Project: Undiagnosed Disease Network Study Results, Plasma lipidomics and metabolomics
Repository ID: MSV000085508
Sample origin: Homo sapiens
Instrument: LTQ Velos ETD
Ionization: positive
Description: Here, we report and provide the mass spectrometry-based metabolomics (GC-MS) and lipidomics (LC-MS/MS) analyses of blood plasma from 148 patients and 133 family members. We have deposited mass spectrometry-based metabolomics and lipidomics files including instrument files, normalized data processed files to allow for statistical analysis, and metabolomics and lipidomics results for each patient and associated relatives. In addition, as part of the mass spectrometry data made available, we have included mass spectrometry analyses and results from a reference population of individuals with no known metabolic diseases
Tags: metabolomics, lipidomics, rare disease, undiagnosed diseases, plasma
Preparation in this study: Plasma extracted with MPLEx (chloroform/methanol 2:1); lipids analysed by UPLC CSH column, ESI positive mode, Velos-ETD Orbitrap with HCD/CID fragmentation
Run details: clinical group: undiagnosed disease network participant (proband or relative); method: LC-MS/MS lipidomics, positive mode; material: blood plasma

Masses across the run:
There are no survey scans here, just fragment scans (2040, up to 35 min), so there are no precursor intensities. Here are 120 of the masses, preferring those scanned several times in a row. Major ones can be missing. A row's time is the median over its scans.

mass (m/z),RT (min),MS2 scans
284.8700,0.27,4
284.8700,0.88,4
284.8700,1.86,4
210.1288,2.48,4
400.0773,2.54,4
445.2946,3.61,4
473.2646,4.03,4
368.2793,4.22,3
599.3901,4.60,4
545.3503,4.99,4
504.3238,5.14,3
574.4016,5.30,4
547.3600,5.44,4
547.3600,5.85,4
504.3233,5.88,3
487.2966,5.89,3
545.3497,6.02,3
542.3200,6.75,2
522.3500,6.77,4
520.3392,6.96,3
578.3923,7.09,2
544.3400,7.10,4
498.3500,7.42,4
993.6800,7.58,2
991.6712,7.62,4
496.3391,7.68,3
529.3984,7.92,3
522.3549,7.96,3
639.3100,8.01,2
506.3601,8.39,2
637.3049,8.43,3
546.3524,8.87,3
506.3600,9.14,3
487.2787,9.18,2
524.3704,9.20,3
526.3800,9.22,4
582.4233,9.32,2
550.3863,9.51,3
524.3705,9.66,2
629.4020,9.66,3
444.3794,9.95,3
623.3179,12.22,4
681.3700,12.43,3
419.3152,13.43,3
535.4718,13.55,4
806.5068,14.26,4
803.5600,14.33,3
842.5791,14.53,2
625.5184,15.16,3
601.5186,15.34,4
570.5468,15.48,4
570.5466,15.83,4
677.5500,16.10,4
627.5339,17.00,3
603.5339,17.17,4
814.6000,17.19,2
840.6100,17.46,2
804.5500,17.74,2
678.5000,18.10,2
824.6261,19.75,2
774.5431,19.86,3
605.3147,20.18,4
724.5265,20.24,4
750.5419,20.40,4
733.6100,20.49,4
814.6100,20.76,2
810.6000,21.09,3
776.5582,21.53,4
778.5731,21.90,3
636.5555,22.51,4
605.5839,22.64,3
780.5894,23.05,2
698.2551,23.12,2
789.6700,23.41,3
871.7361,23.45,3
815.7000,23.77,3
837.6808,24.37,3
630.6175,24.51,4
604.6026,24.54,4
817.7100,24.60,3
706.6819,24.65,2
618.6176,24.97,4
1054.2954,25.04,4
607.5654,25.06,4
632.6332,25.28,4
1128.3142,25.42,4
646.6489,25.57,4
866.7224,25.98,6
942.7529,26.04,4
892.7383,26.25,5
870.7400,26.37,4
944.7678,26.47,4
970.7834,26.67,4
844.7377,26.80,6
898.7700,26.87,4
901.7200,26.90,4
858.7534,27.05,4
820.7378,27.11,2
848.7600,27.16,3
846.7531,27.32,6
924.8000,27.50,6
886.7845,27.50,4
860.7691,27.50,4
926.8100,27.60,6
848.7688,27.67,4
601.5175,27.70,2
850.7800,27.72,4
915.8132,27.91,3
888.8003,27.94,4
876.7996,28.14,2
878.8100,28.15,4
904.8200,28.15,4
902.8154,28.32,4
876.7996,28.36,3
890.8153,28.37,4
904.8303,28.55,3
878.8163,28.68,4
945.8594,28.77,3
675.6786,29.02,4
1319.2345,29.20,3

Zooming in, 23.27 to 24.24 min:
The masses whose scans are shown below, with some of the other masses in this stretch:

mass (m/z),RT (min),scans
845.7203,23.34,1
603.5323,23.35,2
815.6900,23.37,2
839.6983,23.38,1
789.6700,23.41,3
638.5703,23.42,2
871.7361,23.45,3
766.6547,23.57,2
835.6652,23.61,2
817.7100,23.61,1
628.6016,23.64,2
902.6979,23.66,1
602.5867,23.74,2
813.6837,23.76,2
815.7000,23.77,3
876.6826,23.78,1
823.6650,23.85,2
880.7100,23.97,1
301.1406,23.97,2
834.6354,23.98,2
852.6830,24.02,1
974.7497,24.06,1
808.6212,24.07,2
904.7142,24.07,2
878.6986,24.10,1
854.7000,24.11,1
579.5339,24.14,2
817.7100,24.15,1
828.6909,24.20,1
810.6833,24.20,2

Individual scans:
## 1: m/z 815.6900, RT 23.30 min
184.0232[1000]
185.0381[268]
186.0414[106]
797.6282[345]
Best ion formula, uncertain: C47H94N2O6P+. The selected precursor is its M+2 isotope peak.

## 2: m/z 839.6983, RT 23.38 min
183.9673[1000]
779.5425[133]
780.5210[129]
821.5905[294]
Best ion formula, uncertain: C49H96N2O6P+. A better scan would help confirm this.

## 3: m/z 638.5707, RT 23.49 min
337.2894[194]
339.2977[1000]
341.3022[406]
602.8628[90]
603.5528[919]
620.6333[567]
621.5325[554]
Composition C39H76NO5+; not identified further. A better scan would help confirm this.

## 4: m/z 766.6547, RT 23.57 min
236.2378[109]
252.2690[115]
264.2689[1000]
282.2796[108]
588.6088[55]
Ion C46H88NO7+, likely [M+H-H2O]+ of C46H89NO8; structure open.
Annotated peaks: m/z 588.6088 C40H78NO+ | m/z 282.2796 C18H36NO+ | m/z 264.2689 C18H34N+ | m/z 252.2690 C17H34N+ | m/z 236.2378 C16H30N+

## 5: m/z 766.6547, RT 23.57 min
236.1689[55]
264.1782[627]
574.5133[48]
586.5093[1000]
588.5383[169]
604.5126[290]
Composition C46H88NO7+; not identified further. A better scan would help confirm this.

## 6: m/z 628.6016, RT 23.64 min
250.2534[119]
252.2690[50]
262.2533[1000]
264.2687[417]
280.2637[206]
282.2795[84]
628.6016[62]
Fragments are those of a ceramide. Mass fits Cer 42:3;O2, C42H79NO3, as [M+H-H2O]+.
Annotated peaks: m/z 628.6016 precursor | m/z 282.2795 C18H36NO+ | m/z 280.2637 C18H34NO+ | m/z 264.2687 C18H34N+ | m/z 262.2533 C18H32N+ | m/z 252.2690 C17H34N+ | m/z 250.2534 C17H32N+

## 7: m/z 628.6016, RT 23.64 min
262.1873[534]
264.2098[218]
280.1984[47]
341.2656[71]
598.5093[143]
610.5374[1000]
Composition C42H78NO2+; not identified further. A better scan would help confirm this. Much of the strong signal is not assigned to this ion.

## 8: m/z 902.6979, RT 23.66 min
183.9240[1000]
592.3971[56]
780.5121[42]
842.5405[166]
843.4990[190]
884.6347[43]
Best ion formula, uncertain: C54H97NO7P+. A better scan would help confirm this. Much of the strong signal is not assigned to this ion.

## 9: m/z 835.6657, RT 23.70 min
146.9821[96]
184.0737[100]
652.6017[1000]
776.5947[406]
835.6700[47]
Ion C47H93N2NaO6P+, likely [M+Na]+ of C47H93N2O6P; structure open.
Annotated peaks: m/z 835.6700 precursor | m/z 776.5947 C44H84NNaO6P+ (C3H9N lost) | m/z 146.9821 C2H5NaO4P+

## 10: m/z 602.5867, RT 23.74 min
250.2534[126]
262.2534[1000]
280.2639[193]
Composition C40H76NO2+; not identified further.
Annotated peaks: m/z 280.2639 C18H34NO+ | m/z 262.2534 C18H32N+ | m/z 250.2534 C17H32N+

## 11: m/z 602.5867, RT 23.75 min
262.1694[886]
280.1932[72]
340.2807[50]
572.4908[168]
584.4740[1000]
Composition C40H76NO2+; not identified further. A better scan would help confirm this. Much of the strong signal is not assigned to this ion.

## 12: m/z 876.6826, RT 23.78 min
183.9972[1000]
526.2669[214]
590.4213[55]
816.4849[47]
Best ion formula, uncertain: C52H95NO7P+. A better scan would help confirm this. Much of the strong signal is not assigned to this ion.

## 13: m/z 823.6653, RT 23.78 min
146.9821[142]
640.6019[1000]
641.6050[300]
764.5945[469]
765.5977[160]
Ion C46H93N2NaO6P+, likely [M+Na]+ of C46H93N2O6P; structure open.
Annotated peaks: m/z 764.5945 C43H84NNaO6P+ (C3H9N lost) | m/z 146.9821 C2H5NaO4P+

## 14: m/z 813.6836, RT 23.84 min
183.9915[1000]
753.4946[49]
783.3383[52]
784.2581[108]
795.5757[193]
Best ion formula, uncertain: C47H94N2O6P+. A better scan would help confirm this.
Annotated peaks: m/z 183.9915 C7H5O4P+•

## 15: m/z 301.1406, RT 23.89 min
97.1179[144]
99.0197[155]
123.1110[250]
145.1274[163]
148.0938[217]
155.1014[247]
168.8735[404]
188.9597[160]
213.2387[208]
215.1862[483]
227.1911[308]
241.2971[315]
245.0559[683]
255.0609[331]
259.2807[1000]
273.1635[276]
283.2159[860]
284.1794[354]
Composition C16H22NaO4+; not identified further. This ion alone may not settle the call. Much of the strong signal is not assigned to this ion.

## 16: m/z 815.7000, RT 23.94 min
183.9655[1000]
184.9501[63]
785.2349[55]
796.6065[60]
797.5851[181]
Best ion formula, uncertain: C47H96N2O6P+. A better scan would help confirm this.

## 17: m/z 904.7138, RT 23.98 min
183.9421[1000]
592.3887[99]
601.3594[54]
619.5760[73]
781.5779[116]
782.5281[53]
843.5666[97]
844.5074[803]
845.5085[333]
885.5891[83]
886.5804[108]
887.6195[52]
Best ion formula, uncertain: C54H99NO7P+. A better scan would help confirm this. Much of the strong signal is not assigned to this ion.

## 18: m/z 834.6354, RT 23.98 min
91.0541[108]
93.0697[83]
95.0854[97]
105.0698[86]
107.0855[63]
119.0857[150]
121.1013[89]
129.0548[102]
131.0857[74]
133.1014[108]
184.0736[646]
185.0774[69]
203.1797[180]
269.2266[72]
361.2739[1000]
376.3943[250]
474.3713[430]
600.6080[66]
Composition C49H89NO7P+; not identified further.
Annotated peaks: m/z 600.6080 C41H78NO+ | m/z 474.3713 C26H53NO4P+ | m/z 376.3943 C26H50N+ | m/z 361.2739 C23H37O3+ | m/z 269.2266 C20H29+ | m/z 203.1797 C15H23+ | m/z 184.0736 C5H15NO4P+ | m/z 133.1014 C10H13+ | m/z 131.0857 C10H11+ | m/z 129.0548 C6H9O3+ | m/z 121.1013 C9H13+ | m/z 119.0857 C9H11+ | m/z 107.0855 C8H11+ | m/z 105.0698 C8H9+ | m/z 95.0854 C7H11+ | m/z 93.0697 C7H9+ | m/z 91.0541 C7H7+

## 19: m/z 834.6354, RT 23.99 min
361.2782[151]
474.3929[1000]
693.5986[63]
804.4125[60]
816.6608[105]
Composition C49H89NO7P+; not identified further. A better scan would help confirm this.

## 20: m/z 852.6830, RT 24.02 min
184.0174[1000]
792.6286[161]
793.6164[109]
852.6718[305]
Best ion formula, uncertain: C50H95NO7P+. A better scan would help confirm this.

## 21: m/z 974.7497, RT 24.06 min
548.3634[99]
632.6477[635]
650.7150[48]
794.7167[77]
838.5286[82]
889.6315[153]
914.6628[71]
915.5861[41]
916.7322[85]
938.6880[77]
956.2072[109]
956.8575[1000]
Best ion formula, uncertain: C54H104NO13+. A better scan would help confirm this. Much of the strong signal is not assigned to this ion.

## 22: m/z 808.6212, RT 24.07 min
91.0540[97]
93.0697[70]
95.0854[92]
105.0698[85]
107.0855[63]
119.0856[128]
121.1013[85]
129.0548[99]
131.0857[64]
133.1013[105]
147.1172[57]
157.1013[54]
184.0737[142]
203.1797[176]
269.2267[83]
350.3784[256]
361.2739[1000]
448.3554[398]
Composition C47H87NO7P+; not identified further.
Annotated peaks: m/z 448.3554 C24H51NO4P+ | m/z 361.2739 C23H37O3+ | m/z 350.3784 C24H48N+ | m/z 269.2267 C20H29+ | m/z 203.1797 C15H23+ | m/z 184.0737 C5H15NO4P+ | m/z 157.1013 C12H13+ | m/z 147.1172 C11H15+ | m/z 133.1013 C10H13+ | m/z 131.0857 C10H11+ | m/z 129.0548 C6H9O3+ | m/z 121.1013 C9H13+ | m/z 119.0856 C9H11+ | m/z 107.0855 C8H11+ | m/z 105.0698 C8H9+ | m/z 95.0854 C7H11+ | m/z 93.0697 C7H9+ | m/z 91.0540 C7H7+

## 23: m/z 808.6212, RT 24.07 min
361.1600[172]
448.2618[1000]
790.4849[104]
Composition C47H87NO7P+; not identified further. A better scan would help confirm this.

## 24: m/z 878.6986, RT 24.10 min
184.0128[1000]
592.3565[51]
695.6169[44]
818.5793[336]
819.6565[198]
Best ion formula, uncertain: C52H97NO7P+. A better scan would help confirm this.

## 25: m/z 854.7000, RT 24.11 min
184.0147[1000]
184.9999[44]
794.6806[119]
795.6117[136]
Best ion formula, uncertain: C50H97NO7P+. A better scan would help confirm this.
Annotated peaks: m/z 794.6806 C48H93NO5P+ (C2H4O2 lost) | m/z 184.9999 C7H6O4P+

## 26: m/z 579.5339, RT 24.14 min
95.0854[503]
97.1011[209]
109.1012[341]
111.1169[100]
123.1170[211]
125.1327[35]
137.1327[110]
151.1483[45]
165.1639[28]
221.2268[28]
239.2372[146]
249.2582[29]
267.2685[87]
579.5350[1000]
Composition C37H71O4+; not identified further.
Annotated peaks: m/z 579.5350 precursor | m/z 267.2685 C18H35O+ | m/z 249.2582 C18H33+ | m/z 239.2372 C16H31O+ | m/z 221.2268 C16H29+ | m/z 165.1639 C12H21+ | m/z 151.1483 C11H19+ | m/z 137.1327 C10H17+ | m/z 125.1327 C9H17+ | m/z 123.1170 C9H15+ | m/z 111.1169 C8H15+ | m/z 109.1012 C8H13+ | m/z 97.1011 C7H13+ | m/z 95.0854 C7H11+

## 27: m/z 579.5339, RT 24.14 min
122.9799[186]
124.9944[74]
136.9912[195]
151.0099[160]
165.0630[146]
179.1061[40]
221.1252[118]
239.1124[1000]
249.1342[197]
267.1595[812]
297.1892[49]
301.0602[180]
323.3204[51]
Composition C37H71O4+; not identified further. A better scan would help confirm this. Much of the strong signal is not assigned to this ion.

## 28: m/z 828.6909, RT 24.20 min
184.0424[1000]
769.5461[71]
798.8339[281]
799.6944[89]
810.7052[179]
Best ion formula, uncertain: C48H94NO9+. This ion alone may not settle the call. Much of the strong signal is not assigned to this ion.

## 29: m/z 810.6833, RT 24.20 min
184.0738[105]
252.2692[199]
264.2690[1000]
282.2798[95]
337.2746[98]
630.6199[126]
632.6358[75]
hexosylceramide; HexCer 18:1;O2/24:1; C48H91NO8; [M+H]+.
Annotated peaks: m/z 632.6358 C42H82NO2+ | m/z 630.6199 C42H80NO2+ | m/z 337.2746 C21H37O3+ | m/z 282.2798 C18H36NO+ | m/z 264.2690 C18H34N+ | m/z 252.2692 C17H34N+

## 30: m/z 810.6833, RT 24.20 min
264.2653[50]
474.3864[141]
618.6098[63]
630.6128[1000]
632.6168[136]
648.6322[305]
Composition C48H92NO8+; not identified further. A better scan would help confirm this.

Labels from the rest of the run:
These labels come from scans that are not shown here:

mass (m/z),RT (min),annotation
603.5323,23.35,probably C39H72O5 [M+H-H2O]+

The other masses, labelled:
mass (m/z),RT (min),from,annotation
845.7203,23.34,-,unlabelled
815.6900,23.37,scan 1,perhaps an isotope peak of C47H94N2O6P+
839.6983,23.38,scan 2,tentatively C49H96N2O6P+
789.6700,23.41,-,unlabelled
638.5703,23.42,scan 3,probably C39H76NO5+
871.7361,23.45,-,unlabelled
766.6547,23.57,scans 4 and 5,probably C46H89NO8 [M+H-H2O]+
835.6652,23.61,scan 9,probably C47H93N2O6P [M+Na]+
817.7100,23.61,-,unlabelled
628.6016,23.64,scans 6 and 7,"Cer 42:3;O2, C42H79NO3 [M+H-H2O]+"
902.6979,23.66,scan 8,tentatively C54H97NO7P+ (the spectrum may be mixed)
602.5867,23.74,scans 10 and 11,C40H76NO2+
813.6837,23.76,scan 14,tentatively C47H94N2O6P+
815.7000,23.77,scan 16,tentatively C47H96N2O6P+
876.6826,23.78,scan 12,tentatively C52H95NO7P+ (the spectrum may be mixed)
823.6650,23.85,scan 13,probably C46H93N2O6P [M+Na]+
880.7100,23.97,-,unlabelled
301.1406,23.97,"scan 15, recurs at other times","probably C16H22NaO4+ (the spectrum may be mixed) (perhaps background, or a peak's tail)"
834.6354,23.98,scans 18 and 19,C49H89NO7P+
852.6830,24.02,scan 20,tentatively C50H95NO7P+
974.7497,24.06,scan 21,tentatively C54H104NO13+ (the spectrum may be mixed)
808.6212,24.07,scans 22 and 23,C47H87NO7P+
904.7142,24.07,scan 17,tentatively C54H99NO7P+ (the spectrum may be mixed)
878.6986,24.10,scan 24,tentatively C52H97NO7P+
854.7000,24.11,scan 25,tentatively C50H97NO7P+
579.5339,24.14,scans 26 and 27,C37H71O4+
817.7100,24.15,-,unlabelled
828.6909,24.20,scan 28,tentatively C48H94NO9+ (the spectrum may be mixed)
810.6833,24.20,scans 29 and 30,"HexCer 18:1;O2/24:1, C48H91NO8 [M+H]+"